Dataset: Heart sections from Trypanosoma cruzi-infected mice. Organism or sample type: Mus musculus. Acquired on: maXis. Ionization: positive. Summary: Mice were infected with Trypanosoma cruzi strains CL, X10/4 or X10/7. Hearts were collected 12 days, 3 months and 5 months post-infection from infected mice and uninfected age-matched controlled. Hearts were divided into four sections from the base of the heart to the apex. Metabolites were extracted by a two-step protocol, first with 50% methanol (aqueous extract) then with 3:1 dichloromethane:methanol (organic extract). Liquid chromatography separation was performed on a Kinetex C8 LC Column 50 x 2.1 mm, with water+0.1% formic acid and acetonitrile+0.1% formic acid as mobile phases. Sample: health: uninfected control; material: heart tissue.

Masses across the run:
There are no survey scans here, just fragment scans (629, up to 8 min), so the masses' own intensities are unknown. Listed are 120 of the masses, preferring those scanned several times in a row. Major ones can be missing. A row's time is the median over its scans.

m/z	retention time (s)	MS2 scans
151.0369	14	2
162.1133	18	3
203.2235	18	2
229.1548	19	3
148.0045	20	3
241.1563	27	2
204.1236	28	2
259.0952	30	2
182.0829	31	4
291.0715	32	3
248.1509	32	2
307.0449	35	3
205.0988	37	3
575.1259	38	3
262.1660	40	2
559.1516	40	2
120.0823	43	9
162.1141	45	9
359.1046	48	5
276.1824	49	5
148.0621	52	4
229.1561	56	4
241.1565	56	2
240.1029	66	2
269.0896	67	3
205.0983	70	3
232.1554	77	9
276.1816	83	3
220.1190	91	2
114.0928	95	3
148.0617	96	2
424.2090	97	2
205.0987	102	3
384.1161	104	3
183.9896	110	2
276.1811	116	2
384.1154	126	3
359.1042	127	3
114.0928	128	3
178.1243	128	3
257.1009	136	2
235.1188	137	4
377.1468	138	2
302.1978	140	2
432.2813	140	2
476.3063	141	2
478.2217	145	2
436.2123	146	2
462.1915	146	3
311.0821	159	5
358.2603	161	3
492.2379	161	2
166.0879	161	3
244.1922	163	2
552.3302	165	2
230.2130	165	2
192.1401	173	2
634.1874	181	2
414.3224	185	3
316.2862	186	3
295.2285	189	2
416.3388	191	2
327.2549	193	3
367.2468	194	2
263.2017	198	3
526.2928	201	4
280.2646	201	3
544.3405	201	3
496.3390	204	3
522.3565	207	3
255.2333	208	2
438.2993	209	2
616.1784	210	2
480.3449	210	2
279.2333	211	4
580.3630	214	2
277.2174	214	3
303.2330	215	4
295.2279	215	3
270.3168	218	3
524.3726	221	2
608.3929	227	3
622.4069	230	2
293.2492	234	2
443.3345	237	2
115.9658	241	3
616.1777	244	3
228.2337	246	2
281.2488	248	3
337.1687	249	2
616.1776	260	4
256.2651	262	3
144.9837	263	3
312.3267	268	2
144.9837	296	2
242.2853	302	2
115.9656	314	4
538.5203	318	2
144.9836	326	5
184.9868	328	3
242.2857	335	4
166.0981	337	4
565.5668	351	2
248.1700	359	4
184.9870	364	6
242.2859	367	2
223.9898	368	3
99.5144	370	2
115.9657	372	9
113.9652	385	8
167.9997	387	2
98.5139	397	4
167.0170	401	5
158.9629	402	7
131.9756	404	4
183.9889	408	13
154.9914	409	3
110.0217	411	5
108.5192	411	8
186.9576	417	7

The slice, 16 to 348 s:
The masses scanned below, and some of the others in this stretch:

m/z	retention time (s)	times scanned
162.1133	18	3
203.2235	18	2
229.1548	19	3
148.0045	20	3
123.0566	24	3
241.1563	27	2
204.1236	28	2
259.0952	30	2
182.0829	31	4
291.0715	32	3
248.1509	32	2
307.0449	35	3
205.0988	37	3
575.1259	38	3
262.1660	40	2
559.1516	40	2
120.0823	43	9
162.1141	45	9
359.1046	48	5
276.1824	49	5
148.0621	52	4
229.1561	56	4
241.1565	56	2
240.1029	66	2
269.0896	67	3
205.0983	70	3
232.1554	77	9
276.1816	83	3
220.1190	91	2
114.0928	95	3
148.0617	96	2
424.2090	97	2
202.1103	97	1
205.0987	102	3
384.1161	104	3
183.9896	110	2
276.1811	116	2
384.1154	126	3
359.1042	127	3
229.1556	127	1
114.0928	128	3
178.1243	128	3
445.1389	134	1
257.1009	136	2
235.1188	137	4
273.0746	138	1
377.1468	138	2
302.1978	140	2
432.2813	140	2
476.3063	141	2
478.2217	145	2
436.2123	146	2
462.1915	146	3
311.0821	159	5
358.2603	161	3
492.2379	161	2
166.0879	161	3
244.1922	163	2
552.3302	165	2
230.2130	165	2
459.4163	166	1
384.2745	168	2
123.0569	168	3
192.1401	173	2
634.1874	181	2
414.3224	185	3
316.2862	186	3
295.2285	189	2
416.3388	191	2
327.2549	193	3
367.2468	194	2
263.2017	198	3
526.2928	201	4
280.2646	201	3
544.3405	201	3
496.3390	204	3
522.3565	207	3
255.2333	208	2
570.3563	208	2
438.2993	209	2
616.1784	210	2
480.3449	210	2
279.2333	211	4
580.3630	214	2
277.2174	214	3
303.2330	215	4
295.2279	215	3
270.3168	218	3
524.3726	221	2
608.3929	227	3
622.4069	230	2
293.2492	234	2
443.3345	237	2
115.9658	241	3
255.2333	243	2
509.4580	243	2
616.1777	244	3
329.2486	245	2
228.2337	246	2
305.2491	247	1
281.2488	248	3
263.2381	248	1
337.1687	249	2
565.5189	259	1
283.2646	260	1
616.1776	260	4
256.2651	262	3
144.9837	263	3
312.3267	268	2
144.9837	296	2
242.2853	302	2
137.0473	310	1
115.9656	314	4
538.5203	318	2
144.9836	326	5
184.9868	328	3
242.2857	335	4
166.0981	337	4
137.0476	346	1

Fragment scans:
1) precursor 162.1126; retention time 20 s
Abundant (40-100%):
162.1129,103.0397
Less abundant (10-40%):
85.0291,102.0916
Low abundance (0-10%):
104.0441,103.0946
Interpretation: Ion formula C7H16NO3+; adduct and structure open.
Peak formulas, by exact mass:
- 85.0291 C4H5O2+
- 102.0916 C5H12NO+ (C2H4O2 lost)
- 103.0397 C4H7O3+ (C3H9N lost)
- 162.1129 C7H16NO3+ (precursor)

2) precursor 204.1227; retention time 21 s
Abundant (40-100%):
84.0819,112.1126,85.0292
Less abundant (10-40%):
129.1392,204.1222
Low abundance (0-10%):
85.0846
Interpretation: Ion formula C9H18NO4+; adduct and structure open.
Peak formulas, by exact mass:
- 84.0819 C5H10N+ (C4H8O4 lost)
- 85.0292 C4H5O2+ (C5H13NO2 lost)
- 112.1126 C7H14N+ (C2H4O4 lost)

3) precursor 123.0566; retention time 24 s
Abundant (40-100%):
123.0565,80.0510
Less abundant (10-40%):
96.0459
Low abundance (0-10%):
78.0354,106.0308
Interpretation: Best structure, with high confidence: Nicotinamide, NC(=O)c1cccnc1 (C6H6N2O, [M+H]+). Class: Pyridines and derivatives.
Peak formulas, by exact mass:
- 78.0354 C5H4N+ (CH3NO lost)
- 80.0510 C5H6N+ (HNCO lost)
- 96.0459 C5H6NO+ (HCN lost)
- 123.0565 C6H7N2O+ (precursor)
Candidates for C6H6N2O [M+H]+, with the chance of each:
- Nicotinamide, NC(=O)c1cccnc1 (0.91)
- none of these (0.09)

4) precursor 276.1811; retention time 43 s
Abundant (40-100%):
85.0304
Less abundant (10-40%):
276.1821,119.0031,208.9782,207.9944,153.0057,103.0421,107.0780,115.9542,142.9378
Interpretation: C13H26NO5+; most likely C13H25NO5 as [M+H]+. No structure assigned. This scan alone may not settle the call.
Peak formulas, by exact mass:
- 85.0304 C4H5O2+ (C9H21NO3 lost)
- 276.1821 C13H26NO5+ (precursor)

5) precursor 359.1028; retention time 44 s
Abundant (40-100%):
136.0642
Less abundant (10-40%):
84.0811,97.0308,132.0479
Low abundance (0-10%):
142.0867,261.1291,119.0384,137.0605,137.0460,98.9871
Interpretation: C11H24N2O7PS+; most likely C11H23N2O7PS as [M+H]+. No structure assigned. This scan alone may not settle the call.
Peak formulas, by exact mass:
- 84.0811 C5H10N+
- 97.0308 C5H5O2+
- 132.0479 C5H10NOS+
- 137.0605 C8H9O2+
- 142.0867 C7H12NO2+
- 261.1291 C11H21N2O3S+ (H3PO4 lost)
Candidates for C11H23N2O7PS [M+H]+, with the chance of each:
- Phosphopantetheine, CC(C)(COP(=O)(O)O)C(O)C(=O)NCCC(=O)NCCS (0.37)
- CC(C)(CO)C(OP(=O)(O)O)C(=O)NCCC(=O)NCCS (0.08)
- 4'-Phosphopantetheine, CC(C)(COO[PH](=O)O)C(O)C(=O)NCCC(=O)NCCS (0.04)
- none of these (0.51)

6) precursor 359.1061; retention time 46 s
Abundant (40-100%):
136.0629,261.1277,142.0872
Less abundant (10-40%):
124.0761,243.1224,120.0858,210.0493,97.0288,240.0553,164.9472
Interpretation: C11H24N2O7PS+; most likely C11H23N2O7PS as [M+H]+. No structure assigned.
Peak formulas, by exact mass:
- 97.0288 C5H5O2+
- 120.0858 C5H14NS+
- 124.0761 C7H10NO+
- 136.0629 C4H10NO4+
- 142.0872 C7H12NO2+
- 261.1277 C11H21N2O3S+ (H3PO4 lost)
Candidates for C11H23N2O7PS [M+H]+, with the chance of each:
- Phosphopantetheine, CC(C)(COP(=O)(O)O)C(O)C(=O)NCCC(=O)NCCS (0.46)
- none of these (0.54)

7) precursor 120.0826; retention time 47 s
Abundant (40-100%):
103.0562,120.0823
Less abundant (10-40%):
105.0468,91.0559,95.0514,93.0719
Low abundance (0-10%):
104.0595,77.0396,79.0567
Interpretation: Tentative composition C8H10N+. This scan alone may not settle the call.
Peak formulas, by exact mass:
- 77.0396 C6H5+ (C2H5N lost)
- 91.0559 C7H7+ (CH3N lost)
- 93.0719 C7H9+ (HCN lost)
- 103.0562 C8H7+ (NH3 lost)
- 120.0823 C8H10N+ (precursor)

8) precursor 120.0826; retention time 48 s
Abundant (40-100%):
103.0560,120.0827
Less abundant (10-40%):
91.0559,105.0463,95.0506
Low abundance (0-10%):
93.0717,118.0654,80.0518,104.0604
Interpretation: Tentative composition C8H10N+. This scan alone may not settle the call.
Peak formulas, by exact mass:
- 91.0559 C7H7+ (CH3N lost)
- 93.0717 C7H9+ (HCN lost)
- 103.0560 C8H7+ (NH3 lost)
- 120.0827 C8H10N+ (precursor)

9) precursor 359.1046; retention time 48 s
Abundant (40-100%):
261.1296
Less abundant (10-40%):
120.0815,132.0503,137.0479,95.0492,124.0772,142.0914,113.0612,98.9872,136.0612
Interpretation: C11H24N2O7PS+; most likely C11H23N2O7PS as [M+H]+. No structure assigned.
Peak formulas, by exact mass:
- 95.0492 C6H7O+
- 113.0612 C6H9O2+
- 120.0815 C8H10N+
- 124.0772 C7H10NO+
- 132.0503 C5H10NOS+
- 136.0612 C4H10NO4+
- 261.1296 C11H21N2O3S+ (H3PO4 lost)
Candidates for C11H23N2O7PS [M+H]+, with the chance of each:
- Phosphopantetheine, CC(C)(COP(=O)(O)O)C(O)C(=O)NCCC(=O)NCCS (0.46)
- CC(C)(CO)C(OP(=O)(O)O)C(=O)NCCC(=O)NCCS (0.09)
- 4'-Phosphopantetheine, CC(C)(COO[PH](=O)O)C(O)C(=O)NCCC(=O)NCCS (0.05)
- none of these (0.40)

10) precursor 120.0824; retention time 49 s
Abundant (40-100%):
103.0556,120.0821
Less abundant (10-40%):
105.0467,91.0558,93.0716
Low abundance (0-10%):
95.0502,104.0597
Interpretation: Tentative composition C8H10N+. This scan alone may not settle the call.
Peak formulas, by exact mass:
- 91.0558 C7H7+ (CH3N lost)
- 93.0716 C7H9+ (HCN lost)
- 103.0556 C8H7+ (NH3 lost)
- 120.0821 C8H10N+ (precursor)

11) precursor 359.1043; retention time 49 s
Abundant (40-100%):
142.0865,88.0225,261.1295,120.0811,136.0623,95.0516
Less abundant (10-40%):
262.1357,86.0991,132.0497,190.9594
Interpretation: C11H24N2O7PS+; most likely C11H23N2O7PS as [M+H]+. No structure assigned.
Peak formulas, by exact mass:
- 86.0991 C5H12N+
- 88.0225 C3H6NS+
- 95.0516 C6H7O+
- 120.0811 C8H10N+
- 132.0497 C5H10NOS+
- 136.0623 C4H10NO4+
- 142.0865 C7H12NO2+
- 190.9594 C5H4O4PS+
- 261.1295 C11H21N2O3S+ (H3PO4 lost)
Candidates for C11H23N2O7PS [M+H]+, with the chance of each:
- Phosphopantetheine, CC(C)(COP(=O)(O)O)C(O)C(=O)NCCC(=O)NCCS (0.46)
- CC(C)(CO)C(OP(=O)(O)O)C(=O)NCCC(=O)NCCS (0.06)
- 4'-Phosphopantetheine, CC(C)(COO[PH](=O)O)C(O)C(=O)NCCC(=O)NCCS (0.05)
- none of these (0.43)

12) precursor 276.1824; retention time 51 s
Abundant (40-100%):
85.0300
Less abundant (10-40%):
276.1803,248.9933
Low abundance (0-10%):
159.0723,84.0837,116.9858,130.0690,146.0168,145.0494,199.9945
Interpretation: Tentative composition C13H26NO5+.
Peak formulas, by exact mass:
- 85.0300 C4H5O2+ (C9H21NO3 lost)
- 145.0494 C6H9O4+ (C7H17NO lost)

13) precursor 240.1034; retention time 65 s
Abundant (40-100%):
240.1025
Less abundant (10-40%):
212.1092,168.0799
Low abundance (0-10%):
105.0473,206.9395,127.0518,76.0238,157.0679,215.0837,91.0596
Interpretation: Tentative composition C15H14NO2+. This scan alone may not settle the call.

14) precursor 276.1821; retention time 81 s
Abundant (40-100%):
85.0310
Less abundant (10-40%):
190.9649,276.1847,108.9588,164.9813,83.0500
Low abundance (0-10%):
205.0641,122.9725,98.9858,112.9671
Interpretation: Tentative composition C13H26NO5+.
Peak formulas, by exact mass:
- 83.0500 C5H7O+ (C8H19NO4 lost)
- 85.0310 C4H5O2+ (C9H21NO3 lost)
- 276.1847 C13H26NO5+ (precursor)

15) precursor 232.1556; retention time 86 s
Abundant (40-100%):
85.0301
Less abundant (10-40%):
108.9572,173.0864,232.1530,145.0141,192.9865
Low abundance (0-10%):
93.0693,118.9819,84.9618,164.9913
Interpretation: Tentative composition C11H22NO4+.
Peak formulas, by exact mass:
- 85.0301 C4H5O2+ (C7H17NO2 lost)
- 93.0693 C7H9+

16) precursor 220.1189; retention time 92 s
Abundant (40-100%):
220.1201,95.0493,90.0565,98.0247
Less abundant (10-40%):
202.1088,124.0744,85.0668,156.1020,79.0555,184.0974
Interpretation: Tentatively pantothenic acid, CC(C)(CO)C(O)C(=O)NCCC(=O)O (C9H17NO5, [M+H]+).
Peak formulas, by exact mass:
- 79.0555 C6H7+
- 85.0668 C5H9O+ (C4H9NO4 lost)
- 90.0565 C3H8NO2+ (C6H10O3 lost)
- 95.0493 C6H7O+
- 98.0247 C4H4NO2+
- 156.1020 C8H14NO2+ (CH2O2 + H2O lost)
- 184.0974 C9H14NO3+ (2 H2O lost)
- 202.1088 C9H16NO4+ (H2O lost)
- 220.1201 C9H18NO5+ (precursor)
Candidates for C9H17NO5 [M+H]+, with the chance of each:
- pantothenic acid, CC(C)(CO)C(O)C(=O)NCCC(=O)O (0.56)
- 2-[(2,4-dihydroxy-3,3-dimethylbutanoyl)amino]propanoic acid, CC(NC(=O)C(O)C(C)(C)CO)C(=O)O (0.05)
- 3-[(2,4-dihydroxy-4-methylpentanoyl)amino]propanoic acid, CC(C)(O)CC(O)C(=O)NCCC(=O)O (0.04)
- none of these (0.35)

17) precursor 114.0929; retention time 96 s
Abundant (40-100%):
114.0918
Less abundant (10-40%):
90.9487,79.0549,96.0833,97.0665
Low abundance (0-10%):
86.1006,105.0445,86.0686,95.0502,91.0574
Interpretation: Ion formula C6H12NO+; adduct and structure open. This scan alone may not settle the call.

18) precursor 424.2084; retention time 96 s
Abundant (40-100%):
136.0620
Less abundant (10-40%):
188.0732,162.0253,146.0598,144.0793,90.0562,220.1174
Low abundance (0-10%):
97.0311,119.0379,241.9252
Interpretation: Low-mass fragments fit 97.0311 C5H5O2+, 90.0562 C3H8NO2+. No formula scored well. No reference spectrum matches.

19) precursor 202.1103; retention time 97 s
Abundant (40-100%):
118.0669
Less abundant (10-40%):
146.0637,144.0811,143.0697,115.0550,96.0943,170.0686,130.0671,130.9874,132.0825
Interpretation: Tentative composition C9H16NO4+. This scan alone may not settle the call.
Peak formulas, by exact mass:
- 118.0669 C8H8N+
- 130.0671 C9H8N+

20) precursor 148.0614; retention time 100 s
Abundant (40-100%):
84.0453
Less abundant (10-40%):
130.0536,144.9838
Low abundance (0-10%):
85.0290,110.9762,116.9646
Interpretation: Tentatively glutamic acid, NC(CCC(=O)O)C(=O)O (C5H9NO4, [M+H]+). Class: Carboxylic acids and derivatives. This scan alone may not settle the call.
Peak formulas, by exact mass:
- 84.0453 C4H6NO+ (CH2O2 + H2O lost)
- 85.0290 C4H5O2+ (CH5NO2 lost)
Candidates for C5H9NO4 [M+H]+, with the chance of each:
- glutamic acid, NC(CCC(=O)O)C(=O)O (0.63)
- 4-amino-4-(dioxiran-3-yl)butanoic acid, NC(CCC(=O)O)C1OO1 (0.03)
- none of these (0.34)

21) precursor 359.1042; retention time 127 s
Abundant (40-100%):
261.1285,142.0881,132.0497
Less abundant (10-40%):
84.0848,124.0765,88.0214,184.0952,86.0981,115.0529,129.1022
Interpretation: C11H24N2O7PS+; most likely C11H23N2O7PS as [M+H]+. No structure assigned.
Peak formulas, by exact mass:
- 86.0981 C5H12N+
- 88.0214 C3H6NS+
- 115.0529 C4H7N2O2+
- 124.0765 C7H10NO+
- 129.1022 C6H13N2O+
- 132.0497 C5H10NOS+
- 142.0881 C7H12NO2+
- 261.1285 C11H21N2O3S+ (H3PO4 lost)
Candidates for C11H23N2O7PS [M+H]+, with the chance of each:
- Phosphopantetheine, CC(C)(COP(=O)(O)O)C(O)C(=O)NCCC(=O)NCCS (0.46)
- CC(CO)(COO[PH](=O)O)CC(=O)NCCC(=O)NCCS (in silico) (0.03)
- none of these (0.51)

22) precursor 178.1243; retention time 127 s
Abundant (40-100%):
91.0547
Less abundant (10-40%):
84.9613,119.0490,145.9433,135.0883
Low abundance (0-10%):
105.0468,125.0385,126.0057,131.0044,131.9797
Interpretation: Tentative composition C11H16NO+.
Peak formulas, by exact mass:
- 91.0547 C7H7+ (C4H9NO lost)
- 119.0490 C8H7O+ (C3H9N lost)

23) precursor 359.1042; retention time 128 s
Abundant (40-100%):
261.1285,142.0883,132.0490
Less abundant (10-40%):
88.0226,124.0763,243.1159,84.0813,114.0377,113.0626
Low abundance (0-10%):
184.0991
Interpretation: [M+H]+ of C11H23N2O7PS, probably Phosphopantetheine, CC(C)(COP(=O)(O)O)C(O)C(=O)NCCC(=O)NCCS. Class: Organic phosphoric acids and derivatives.
Peak formulas, by exact mass:
- 84.0813 C5H10N+
- 88.0226 C3H6NS+
- 113.0626 C6H9O2+
- 114.0377 C5H8NS+
- 124.0763 C7H10NO+
- 132.0490 C5H10NOS+ (*CCC(=O)NCCS)
- 142.0883 C7H12NO2+
- 184.0991 C9H14NO3+
- 243.1159 C7H20N2O5P+ (C4H4O2S lost)
- 261.1285 C11H21N2O3S+ (*CC(C)(C)C(O)C(=O)NCCC(=O)NCCS)
Candidates for C11H23N2O7PS [M+H]+, with the chance of each:
- Phosphopantetheine, CC(C)(COP(=O)(O)O)C(O)C(=O)NCCC(=O)NCCS (0.77)
- none of these (0.23)

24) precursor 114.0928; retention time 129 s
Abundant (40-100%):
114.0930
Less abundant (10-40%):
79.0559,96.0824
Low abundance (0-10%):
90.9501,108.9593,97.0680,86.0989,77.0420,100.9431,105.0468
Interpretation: C6H12NO+; most likely C6H11NO as [M+H]+. No structure assigned. This scan alone may not settle the call.
Peak formulas, by exact mass:
- 79.0559 C6H7+ (H2O + NH3 lost)
- 86.0989 C5H12N+ (CO lost)
- 96.0824 C6H10N+ (H2O lost)
- 114.0930 C6H12NO+ (precursor)
Candidates for C6H11NO [M+H]+, with the chance of each:
- Caprolactam, OC1=NCCCCC1 (0.27)
- Cyclohexanone oxime, ON=C1CCCCC1 (0.04)
- none of these (0.69)

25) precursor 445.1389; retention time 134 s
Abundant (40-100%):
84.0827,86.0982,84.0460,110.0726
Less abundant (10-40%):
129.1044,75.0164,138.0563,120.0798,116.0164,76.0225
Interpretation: Low-mass fragments fit 86.0982 C5H12N+, 84.0827 C5H10N+, 84.0460 C4H6NO+. No formula scored well. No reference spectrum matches.

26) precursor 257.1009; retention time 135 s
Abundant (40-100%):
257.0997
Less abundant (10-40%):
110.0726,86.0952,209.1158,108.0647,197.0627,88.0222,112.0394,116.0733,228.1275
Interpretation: Low-mass fragments fit 116.0733 C5H10NO2+. No formula scored well. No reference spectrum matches.

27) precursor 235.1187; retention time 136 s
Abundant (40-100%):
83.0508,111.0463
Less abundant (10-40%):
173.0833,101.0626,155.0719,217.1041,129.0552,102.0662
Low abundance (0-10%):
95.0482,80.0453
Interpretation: Tentatively bis(2-hydroxyethyl) hexanedioate, O=C(CCCCC(=O)OCCO)OCCO (C10H18O6, [M+H]+). Class: Fatty Acyls.
Peak formulas, by exact mass:
- 83.0508 C5H7O+ (C5H12O5 lost)
- 101.0626 C5H9O2+ (C5H10O4 lost)
- 111.0463 C6H7O2+
- 129.0552 C6H9O3+ (C4H10O3 lost)
- 155.0719 C8H11O3+
- 173.0833 C8H13O4+ (C2H6O2 lost)
Candidates for C10H18O6 [M+H]+, with the chance of each:
- bis(2-hydroxyethyl) hexanedioate, O=C(CCCCC(=O)OCCO)OCCO (0.67)
- none of these (0.33)

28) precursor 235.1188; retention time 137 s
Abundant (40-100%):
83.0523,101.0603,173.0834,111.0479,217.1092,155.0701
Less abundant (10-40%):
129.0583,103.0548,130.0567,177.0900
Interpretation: Tentative composition C10H19O6+.

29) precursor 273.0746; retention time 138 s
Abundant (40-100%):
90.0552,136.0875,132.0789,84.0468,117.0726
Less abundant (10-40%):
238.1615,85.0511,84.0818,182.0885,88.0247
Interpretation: Elutes with scan 27, and the two masses fit one molecule, C10H18O6, as [M+H]+ there and [M+K]+ here. From this scan alone: Low-mass fragments fit 90.0552 C3H8NO2+, 84.0818 C5H10N+, 84.0468 C4H6NO+. No formula scored well. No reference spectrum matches.

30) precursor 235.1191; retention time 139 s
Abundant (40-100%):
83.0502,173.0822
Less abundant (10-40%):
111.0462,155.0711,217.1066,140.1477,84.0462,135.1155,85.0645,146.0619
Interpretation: C10H19O6+; most likely C10H18O6 as [M+H]+. No structure assigned. This scan alone may not settle the call.
Peak formulas, by exact mass:
- 83.0502 C5H7O+ (C5H12O5 lost)
- 85.0645 C5H9O+ (C5H10O5 lost)
- 111.0462 C6H7O2+
- 155.0711 C8H11O3+
- 173.0822 C8H13O4+ (C2H6O2 lost)
Candidates for C10H18O6 [M+H]+, with the chance of each:
- 6-[2-(2-hydroxyethoxy)ethoxy]-6-oxohexanoic acid, O=C(O)CCCCC(=O)OCCOCCO (0.47)
- bis(2-hydroxyethyl) hexanedioate, O=C(CCCCC(=O)OCCO)OCCO (0.16)
- none of these (0.37)

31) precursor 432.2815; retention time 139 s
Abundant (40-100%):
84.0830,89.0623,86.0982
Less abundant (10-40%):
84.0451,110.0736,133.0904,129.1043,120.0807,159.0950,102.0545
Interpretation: Low-mass fragments fit 102.0545 C4H8NO2+, 89.0623 C4H9O2+, 86.0982 C5H12N+, 84.0830 C5H10N+. No formula scored well. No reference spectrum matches.

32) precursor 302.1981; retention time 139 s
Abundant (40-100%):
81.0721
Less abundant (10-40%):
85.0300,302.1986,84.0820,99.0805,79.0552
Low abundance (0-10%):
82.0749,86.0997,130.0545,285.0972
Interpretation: Tentative composition C15H28NO5+. This scan alone may not settle the call.
Peak formulas, by exact mass:
- 79.0552 C6H7+
- 81.0721 C6H9+
- 84.0820 C5H10N+
- 85.0300 C4H5O2+
- 99.0805 C6H11O+
- 302.1986 C15H28NO5+ (precursor)

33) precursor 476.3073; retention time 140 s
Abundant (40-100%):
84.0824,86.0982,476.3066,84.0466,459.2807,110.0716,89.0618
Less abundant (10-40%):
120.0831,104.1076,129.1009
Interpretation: Precursor loses NH3 to 459.2807. Low-mass fragments fit 104.1076 C5H14NO+, 89.0618 C4H9O2+, 86.0982 C5H12N+, 84.0824 C5H10N+, 84.0466 C4H6NO+. No formula scored well. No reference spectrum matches.

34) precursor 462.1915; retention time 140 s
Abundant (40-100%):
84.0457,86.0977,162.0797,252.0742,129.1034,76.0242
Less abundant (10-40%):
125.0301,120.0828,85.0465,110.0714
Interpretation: Tentative composition C19H32N3O8S+. Class: Carboxylic acids and derivatives. This scan alone may not settle the call.
Peak formulas, by exact mass:
- 76.0242 C2H6NS+
- 84.0457 C4H6NO+
- 86.0977 C5H12N+
- 110.0714 C5H8N3+
- 120.0828 C8H10N+
- 129.1034 C6H13N2O+
- 162.0797 C6H12NO4+

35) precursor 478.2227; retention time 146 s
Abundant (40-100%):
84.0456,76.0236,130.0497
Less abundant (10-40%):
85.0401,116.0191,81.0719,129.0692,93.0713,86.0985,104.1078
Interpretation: Low-mass fragments fit 104.1078 C5H14NO+, 86.0985 C5H12N+, 85.0401 C3H5N2O+, 81.0719 C6H9+. No formula scored well. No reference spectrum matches.

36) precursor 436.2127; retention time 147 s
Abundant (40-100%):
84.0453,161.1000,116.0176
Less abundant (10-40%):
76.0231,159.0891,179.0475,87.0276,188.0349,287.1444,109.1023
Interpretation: C18H34N3O7S+; most likely C18H33N3O7S as [M+H]+. No structure assigned. This scan alone may not settle the call.
Peak formulas, by exact mass:
- 76.0231 C2H6NS+
- 84.0453 C4H6NO+
- 87.0276 C4H7S+
- 109.1023 C8H13+
- 116.0176 C4H6NOS+
- 179.0475 C8H7N2O3+

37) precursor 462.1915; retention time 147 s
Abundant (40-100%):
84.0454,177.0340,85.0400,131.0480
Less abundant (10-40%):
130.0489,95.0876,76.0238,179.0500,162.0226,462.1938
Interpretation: C19H32N3O8S+; most likely C19H31N3O8S as [M+H]+. No structure assigned. Class: Carboxylic acids and derivatives.
Peak formulas, by exact mass:
- 76.0238 C2H6NS+
- 84.0454 C4H6NO+
- 85.0400 C3H5N2O+
- 95.0876 C7H11+
- 131.0480 C4H7N2O3+
- 162.0226 C5H8NO3S+
- 462.1938 C19H32N3O8S+ (precursor)

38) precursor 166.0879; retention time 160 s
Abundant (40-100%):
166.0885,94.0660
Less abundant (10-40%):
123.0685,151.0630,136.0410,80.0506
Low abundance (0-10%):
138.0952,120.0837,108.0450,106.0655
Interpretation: C9H12NO2+; most likely C9H11NO2 as [M+H]+. No structure assigned. This scan alone may not settle the call.
Peak formulas, by exact mass:
- 80.0506 C5H6N+ (C4H6O2 lost)
- 94.0660 C6H8N+ (C3H4O2 lost)
- 106.0655 C7H8N+ (C2H4O2 lost)
- 108.0450 C6H6NO+ (C3H6O lost)
- 120.0837 C8H10N+ (CH2O2 lost)
- 136.0410 C7H6NO2+ (C2H6 lost)
- 166.0885 C9H12NO2+ (precursor)

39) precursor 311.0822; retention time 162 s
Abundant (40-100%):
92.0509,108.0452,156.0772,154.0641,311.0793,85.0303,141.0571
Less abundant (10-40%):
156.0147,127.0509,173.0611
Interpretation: [M+H]+ of C12H14N4O4S, probably Sulfadimethoxine, COc1cc(NS(=O)(=O)c2ccc(N)cc2)nc(OC)n1. Class: Benzene and substituted derivatives.
Peak formulas, by exact mass:
- 85.0303 C4H5O2+
- 92.0509 C6H6N+ (*c1ccc(N)cc1)
- 108.0452 C6H6NO+
- 127.0509 C5H7N2O2+ (C7H8N2O2S lost)
- 141.0571 C7H9O3+ (C5H6N4OS lost)
- 156.0147 C6H6NO2S+ (*S(=O)(=O)c1ccc(N)cc1)
- 156.0772 C6H10N3O2+ (*Nc1cc(OC)nc(OC)n1)
Candidates for C12H14N4O4S [M+H]+, with the chance of each:
- Sulfadimethoxine, COc1cc(NS(=O)(=O)c2ccc(N)cc2)nc(OC)n1 (0.71)
- Sulfadoxine, COc1ncnc(NS(=O)(=O)c2ccc(N)cc2)c1OC (0.18)
- sulphamoprine, COc1cc(OC)nc(NS(=O)(=O)c2ccc(N)cc2)n1 (0.06)
- none of these (0.05)

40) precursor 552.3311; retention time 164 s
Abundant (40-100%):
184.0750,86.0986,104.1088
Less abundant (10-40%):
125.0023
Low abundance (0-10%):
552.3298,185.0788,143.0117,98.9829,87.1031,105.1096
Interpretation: A weak lead: PC 18:1;O, C26H50NO9P, [M+H]+.
Peak formulas, by exact mass:
- 86.0986 C5H12N+
- 104.1088 C5H14NO+
- 125.0023 C2H6O4P+
- 143.0117 C2H8O5P+
- 184.0750 C5H15NO4P+
- 552.3298 C26H51NO9P+ (precursor)

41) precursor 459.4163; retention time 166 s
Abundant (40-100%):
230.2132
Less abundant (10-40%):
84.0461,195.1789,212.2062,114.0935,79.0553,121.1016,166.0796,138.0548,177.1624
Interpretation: C26H55N2O4+; most likely C13H27NO2 as [2M+H]+. No structure assigned. Another ion of the same compound would help confirm this.
Peak formulas, by exact mass:
- 79.0553 C6H7+
- 84.0461 C4H6NO+
- 114.0935 C6H12NO+
- 121.1016 C9H13+
- 138.0548 C7H8NO2+
- 177.1624 C8H21N2O2+
- 230.2132 C13H28NO2+

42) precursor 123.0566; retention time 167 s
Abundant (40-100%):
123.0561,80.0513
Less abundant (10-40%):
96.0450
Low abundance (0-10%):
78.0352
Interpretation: C6H7N2O+; most likely C6H6N2O as [M+H]+. No structure assigned. This scan alone may not settle the call.
Peak formulas, by exact mass:
- 78.0352 C5H4N+ (CH3NO lost)
- 80.0513 C5H6N+ (HNCO lost)
- 96.0450 C5H6NO+ (HCN lost)
- 123.0561 C6H7N2O+ (precursor)
Candidates for C6H6N2O [M+H]+, with the chance of each:
- Nicotinamide, NC(=O)c1cccnc1 (0.40)
- Isonicotinamide, NC(=O)c1ccncc1 (0.12)
- none of these (0.48)

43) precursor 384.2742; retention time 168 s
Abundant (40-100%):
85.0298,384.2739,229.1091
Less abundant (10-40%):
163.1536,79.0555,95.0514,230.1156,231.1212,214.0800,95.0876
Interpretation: Tentative composition C21H38NO5+.
Peak formulas, by exact mass:
- 79.0555 C6H7+
- 85.0298 C4H5O2+
- 95.0514 C6H7O+
- 95.0876 C7H11+
- 229.1091 C11H17O5+ (C10H21N lost)

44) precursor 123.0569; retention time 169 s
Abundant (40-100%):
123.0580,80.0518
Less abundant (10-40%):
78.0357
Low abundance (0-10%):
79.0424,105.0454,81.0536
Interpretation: Tentatively Nicotinamide, NC(=O)c1cccnc1 (C6H6N2O, [M+H]+). This scan alone may not settle the call.
Peak formulas, by exact mass:
- 78.0357 C5H4N+ (CH3NO lost)
- 80.0518 C5H6N+ (HNCO lost)
- 105.0454 C6H5N2+ (H2O lost)
- 123.0580 C6H7N2O+ (precursor)
Candidates for C6H6N2O [M+H]+, with the chance of each:
- Nicotinamide, NC(=O)c1cccnc1 (0.62)
- none of these (0.38)

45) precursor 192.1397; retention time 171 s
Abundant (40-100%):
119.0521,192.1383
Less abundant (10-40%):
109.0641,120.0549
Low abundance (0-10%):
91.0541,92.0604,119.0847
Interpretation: Ion formula C12H18NO+; adduct and structure open. Class: Benzene and substituted derivatives. This scan alone may not settle the call.
Peak formulas, by exact mass:
- 91.0541 C7H7+ (C5H11NO lost)
- 119.0521 C8H7O+ (C4H11N lost)
- 192.1383 C12H18NO+ (precursor)

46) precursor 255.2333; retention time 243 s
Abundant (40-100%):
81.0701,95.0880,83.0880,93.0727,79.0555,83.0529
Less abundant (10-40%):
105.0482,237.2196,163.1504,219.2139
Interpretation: Ion formula C16H31O2+; adduct and structure open.
Peak formulas, by exact mass:
- 79.0555 C6H7+
- 81.0701 C6H9+ (C10H22O2 lost)
- 83.0880 C6H11+ (C10H20O2 lost)
- 93.0727 C7H9+
- 95.0880 C7H11+ (C9H20O2 lost)
- 219.2139 C16H27+ (2 H2O lost)

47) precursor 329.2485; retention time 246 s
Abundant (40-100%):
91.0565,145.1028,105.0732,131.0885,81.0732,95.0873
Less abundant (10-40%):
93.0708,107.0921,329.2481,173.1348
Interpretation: Ion formula C22H33O2+; adduct and structure open.
Peak formulas, by exact mass:
- 91.0565 C7H7+
- 93.0708 C7H9+
- 95.0873 C7H11+
- 131.0885 C10H11+ (C12H22O2 lost)
- 145.1028 C11H13+ (C11H20O2 lost)
- 173.1348 C13H17+ (C9H16O2 lost)
- 329.2481 C22H33O2+ (precursor)

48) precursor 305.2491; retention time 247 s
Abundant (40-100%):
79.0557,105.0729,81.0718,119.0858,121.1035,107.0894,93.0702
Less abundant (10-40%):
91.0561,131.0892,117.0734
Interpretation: Ion formula C20H33O2+; adduct and structure open.
Peak formulas, by exact mass:
- 79.0557 C6H7+
- 81.0718 C6H9+
- 91.0561 C7H7+
- 93.0702 C7H9+
- 105.0729 C8H9+
- 119.0858 C9H11+ (C11H22O2 lost)
- 121.1035 C9H13+ (C11H20O2 lost)

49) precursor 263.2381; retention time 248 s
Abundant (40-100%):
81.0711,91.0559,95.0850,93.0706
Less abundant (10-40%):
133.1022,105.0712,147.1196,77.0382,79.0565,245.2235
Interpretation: Ion formula C18H31O+; adduct and structure open.
Peak formulas, by exact mass:
- 77.0382 C6H5+ (C12H26O lost)
- 79.0565 C6H7+ (C12H24O lost)
- 81.0711 C6H9+ (C12H22O lost)
- 91.0559 C7H7+ (C11H24O lost)
- 93.0706 C7H9+ (C11H22O lost)
- 95.0850 C7H11+ (C11H20O lost)
- 105.0712 C8H9+ (C10H22O lost)
- 133.1022 C10H13+ (C8H18O lost)
- 147.1196 C11H15+ (C7H16O lost)

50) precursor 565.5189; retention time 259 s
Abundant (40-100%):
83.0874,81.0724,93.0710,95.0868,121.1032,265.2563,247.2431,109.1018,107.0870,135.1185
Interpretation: Ion formula C36H69O4+; adduct and structure open.
Peak formulas, by exact mass:
- 81.0724 C6H9+
- 83.0874 C6H11+
- 93.0710 C7H9+
- 95.0868 C7H11+
- 107.0870 C8H11+
- 109.1018 C8H13+
- 121.1032 C9H13+
- 135.1185 C10H15+
- 247.2431 C18H31+
- 265.2563 C18H33O+

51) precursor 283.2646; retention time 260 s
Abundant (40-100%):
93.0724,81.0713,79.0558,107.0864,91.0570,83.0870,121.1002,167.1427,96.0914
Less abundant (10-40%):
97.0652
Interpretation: A weak lead: FA 18:1, C18H34O2, [M+H]+.
Peak formulas, by exact mass:
- 79.0558 C6H7+
- 81.0713 C6H9+
- 83.0870 C6H11+
- 91.0570 C7H7+
- 93.0724 C7H9+
- 97.0652 C6H9O+ (C12H26O lost)
- 107.0864 C8H11+

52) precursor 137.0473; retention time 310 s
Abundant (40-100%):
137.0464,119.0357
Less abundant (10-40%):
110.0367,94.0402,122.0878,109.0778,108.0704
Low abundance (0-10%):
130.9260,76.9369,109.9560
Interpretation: C5H5N4O+; most likely C5H4N4O as [M+H]+. No structure assigned.
Peak formulas, by exact mass:
- 94.0402 C4H4N3+ (HNCO lost)
- 110.0367 C4H4N3O+ (HCN lost)
- 119.0357 C5H3N4+ (H2O lost)
- 137.0464 C5H5N4O+ (precursor)
Candidates for C5H4N4O [M+H]+, with the chance of each:
- Hypoxanthine, Oc1ncnc2nc[nH]c12 (0.13)
- Allopurinol, Oc1ncnc2n[nH]cc12 (0.07)
- 2-Hydroxypurine, O=c1ncc2[nH]cnc2[nH]1 (0.07)
- none of these (0.73)

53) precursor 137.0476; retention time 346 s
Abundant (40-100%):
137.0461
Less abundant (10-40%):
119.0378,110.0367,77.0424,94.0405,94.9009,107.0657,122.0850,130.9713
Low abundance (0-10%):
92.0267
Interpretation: C5H5N4O+; most likely C5H4N4O as [M+H]+. No structure assigned.

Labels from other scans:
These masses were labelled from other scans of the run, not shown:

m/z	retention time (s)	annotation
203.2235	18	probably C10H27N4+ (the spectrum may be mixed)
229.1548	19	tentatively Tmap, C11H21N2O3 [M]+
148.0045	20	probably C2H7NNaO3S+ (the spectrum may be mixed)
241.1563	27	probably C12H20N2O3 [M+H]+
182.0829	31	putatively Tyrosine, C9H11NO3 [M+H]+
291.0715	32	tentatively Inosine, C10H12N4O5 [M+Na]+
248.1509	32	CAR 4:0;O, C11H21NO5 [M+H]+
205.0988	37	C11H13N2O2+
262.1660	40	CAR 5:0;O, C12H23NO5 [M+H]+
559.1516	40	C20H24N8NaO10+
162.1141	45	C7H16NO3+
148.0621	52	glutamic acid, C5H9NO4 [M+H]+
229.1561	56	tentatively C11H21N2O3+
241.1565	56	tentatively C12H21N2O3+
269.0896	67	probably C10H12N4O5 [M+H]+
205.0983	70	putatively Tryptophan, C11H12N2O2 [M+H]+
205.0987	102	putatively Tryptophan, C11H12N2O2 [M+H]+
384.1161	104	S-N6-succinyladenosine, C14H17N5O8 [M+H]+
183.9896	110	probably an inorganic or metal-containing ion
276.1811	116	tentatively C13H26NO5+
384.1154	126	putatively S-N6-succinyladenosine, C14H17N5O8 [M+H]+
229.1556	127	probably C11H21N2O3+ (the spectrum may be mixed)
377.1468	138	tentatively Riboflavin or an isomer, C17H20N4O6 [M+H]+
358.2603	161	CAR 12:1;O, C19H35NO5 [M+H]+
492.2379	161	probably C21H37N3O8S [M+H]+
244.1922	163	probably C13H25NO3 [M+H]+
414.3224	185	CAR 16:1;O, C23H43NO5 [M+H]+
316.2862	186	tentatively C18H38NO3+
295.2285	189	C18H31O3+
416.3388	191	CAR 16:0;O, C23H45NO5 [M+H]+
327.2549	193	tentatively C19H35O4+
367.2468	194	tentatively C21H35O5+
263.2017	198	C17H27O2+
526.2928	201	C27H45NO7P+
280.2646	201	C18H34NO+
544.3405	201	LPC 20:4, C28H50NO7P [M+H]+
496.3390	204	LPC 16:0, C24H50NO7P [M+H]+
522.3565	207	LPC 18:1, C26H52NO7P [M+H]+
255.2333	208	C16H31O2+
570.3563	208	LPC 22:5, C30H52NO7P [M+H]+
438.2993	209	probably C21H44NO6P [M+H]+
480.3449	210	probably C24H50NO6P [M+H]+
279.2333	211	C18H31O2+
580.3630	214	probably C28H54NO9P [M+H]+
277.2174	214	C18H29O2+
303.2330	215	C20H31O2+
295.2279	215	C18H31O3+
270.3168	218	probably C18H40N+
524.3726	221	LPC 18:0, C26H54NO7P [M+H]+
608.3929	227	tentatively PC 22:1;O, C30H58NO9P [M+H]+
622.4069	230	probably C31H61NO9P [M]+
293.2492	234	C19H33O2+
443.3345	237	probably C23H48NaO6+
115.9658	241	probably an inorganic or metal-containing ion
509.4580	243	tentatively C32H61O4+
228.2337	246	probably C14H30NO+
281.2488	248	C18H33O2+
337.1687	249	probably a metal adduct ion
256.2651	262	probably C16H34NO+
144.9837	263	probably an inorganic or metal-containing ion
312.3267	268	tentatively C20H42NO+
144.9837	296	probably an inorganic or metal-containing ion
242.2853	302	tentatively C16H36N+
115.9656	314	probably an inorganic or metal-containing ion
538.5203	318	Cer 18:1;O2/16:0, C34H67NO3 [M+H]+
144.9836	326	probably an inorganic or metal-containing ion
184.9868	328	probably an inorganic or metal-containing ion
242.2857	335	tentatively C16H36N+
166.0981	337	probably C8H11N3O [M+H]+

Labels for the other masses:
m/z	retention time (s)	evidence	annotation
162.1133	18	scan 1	C7H16NO3+
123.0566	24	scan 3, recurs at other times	Nicotinamide, C6H6N2O [M+H]+ (perhaps background, or a peak's tail)
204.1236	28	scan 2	C9H18NO4+
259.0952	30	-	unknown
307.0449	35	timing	probably [M+K]+ of the molecule that gives 291.0715 (tentatively Inosine)
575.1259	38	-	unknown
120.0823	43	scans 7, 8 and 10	tentatively C8H10N+
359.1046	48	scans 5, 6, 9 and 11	probably C11H23N2O7PS [M+H]+
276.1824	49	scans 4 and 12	probably C13H25NO5 [M+H]+
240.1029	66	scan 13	tentatively C15H14NO2+
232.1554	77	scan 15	tentatively C11H22NO4+
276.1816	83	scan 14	tentatively C13H26NO5+
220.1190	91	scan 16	tentatively pantothenic acid, C9H17NO5 [M+H]+
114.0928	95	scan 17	probably C6H12NO+
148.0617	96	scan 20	tentatively glutamic acid, C5H9NO4 [M+H]+
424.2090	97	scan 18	unknown
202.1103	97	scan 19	tentatively C9H16NO4+
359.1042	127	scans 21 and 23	likely Phosphopantetheine, C11H23N2O7PS [M+H]+
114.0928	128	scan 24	probably C6H11NO [M+H]+
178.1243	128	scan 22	tentatively C11H16NO+
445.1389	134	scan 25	unknown
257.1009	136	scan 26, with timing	probably [M+Na]+ of the molecule that gives 235.1188 (tentatively bis(2-hydroxyethyl) hexanedioate), usually a lab contaminant
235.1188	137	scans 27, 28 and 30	tentatively bis(2-hydroxyethyl) hexanedioate, C10H18O6 [M+H]+, usually a lab contaminant
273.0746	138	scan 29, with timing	probably [M+K]+ of the molecule that gives 235.1188 (tentatively bis(2-hydroxyethyl) hexanedioate), usually a lab contaminant
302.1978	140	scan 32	tentatively C15H28NO5+
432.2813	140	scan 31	unknown
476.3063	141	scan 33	unknown
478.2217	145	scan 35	unknown
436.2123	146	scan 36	probably C18H33N3O7S [M+H]+
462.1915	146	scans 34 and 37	probably C19H31N3O8S [M+H]+
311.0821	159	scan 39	likely Sulfadimethoxine, C12H14N4O4S [M+H]+, often an added standard
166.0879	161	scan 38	probably C9H11NO2 [M+H]+
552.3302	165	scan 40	tentatively PC 18:1;O, C26H50NO9P [M+H]+
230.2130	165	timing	probably [M+H]+ of the molecule that gives 459.4163 (C13H27NO2)
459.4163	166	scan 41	probably C13H27NO2 [2M+H]+
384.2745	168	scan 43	tentatively C21H38NO5+
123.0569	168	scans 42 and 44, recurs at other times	tentatively Nicotinamide, C6H6N2O [M+H]+ (perhaps background, or a peak's tail)
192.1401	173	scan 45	probably C12H18NO+
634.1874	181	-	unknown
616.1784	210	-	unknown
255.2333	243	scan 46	C16H31O2+
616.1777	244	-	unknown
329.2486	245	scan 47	C22H33O2+
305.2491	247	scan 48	C20H33O2+
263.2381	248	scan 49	C18H31O+
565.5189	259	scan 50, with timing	probably [2M+H]+ of the molecule that gives 283.2646 (tentatively FA 18:1)
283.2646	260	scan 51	tentatively FA 18:1, C18H34O2 [M+H]+
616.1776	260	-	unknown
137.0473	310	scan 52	probably C5H4N4O [M+H]+
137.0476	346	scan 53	probably C5H4N4O [M+H]+

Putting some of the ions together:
- At 32 s, 2 masses probably come from one molecule, tentatively Inosine (C10H12N4O5): 291.0715 [M+Na]+ and 307.0449 [M+K]+.
- At 137 s, 3 masses probably come from one molecule, tentatively bis(2-hydroxyethyl) hexanedioate (C10H18O6), usually a lab contaminant: 235.1188 [M+H]+, 257.1009 [M+Na]+ and 273.0746 [M+K]+.
- At 166 s, 2 masses probably come from one molecule, C13H27NO2: 459.4163 [2M+H]+ and 230.2130 [M+H]+.
- At 260 s, 2 masses probably come from one molecule, tentatively FA 18:1 (C18H34O2): 283.2646 [M+H]+ and 565.5189 [2M+H]+.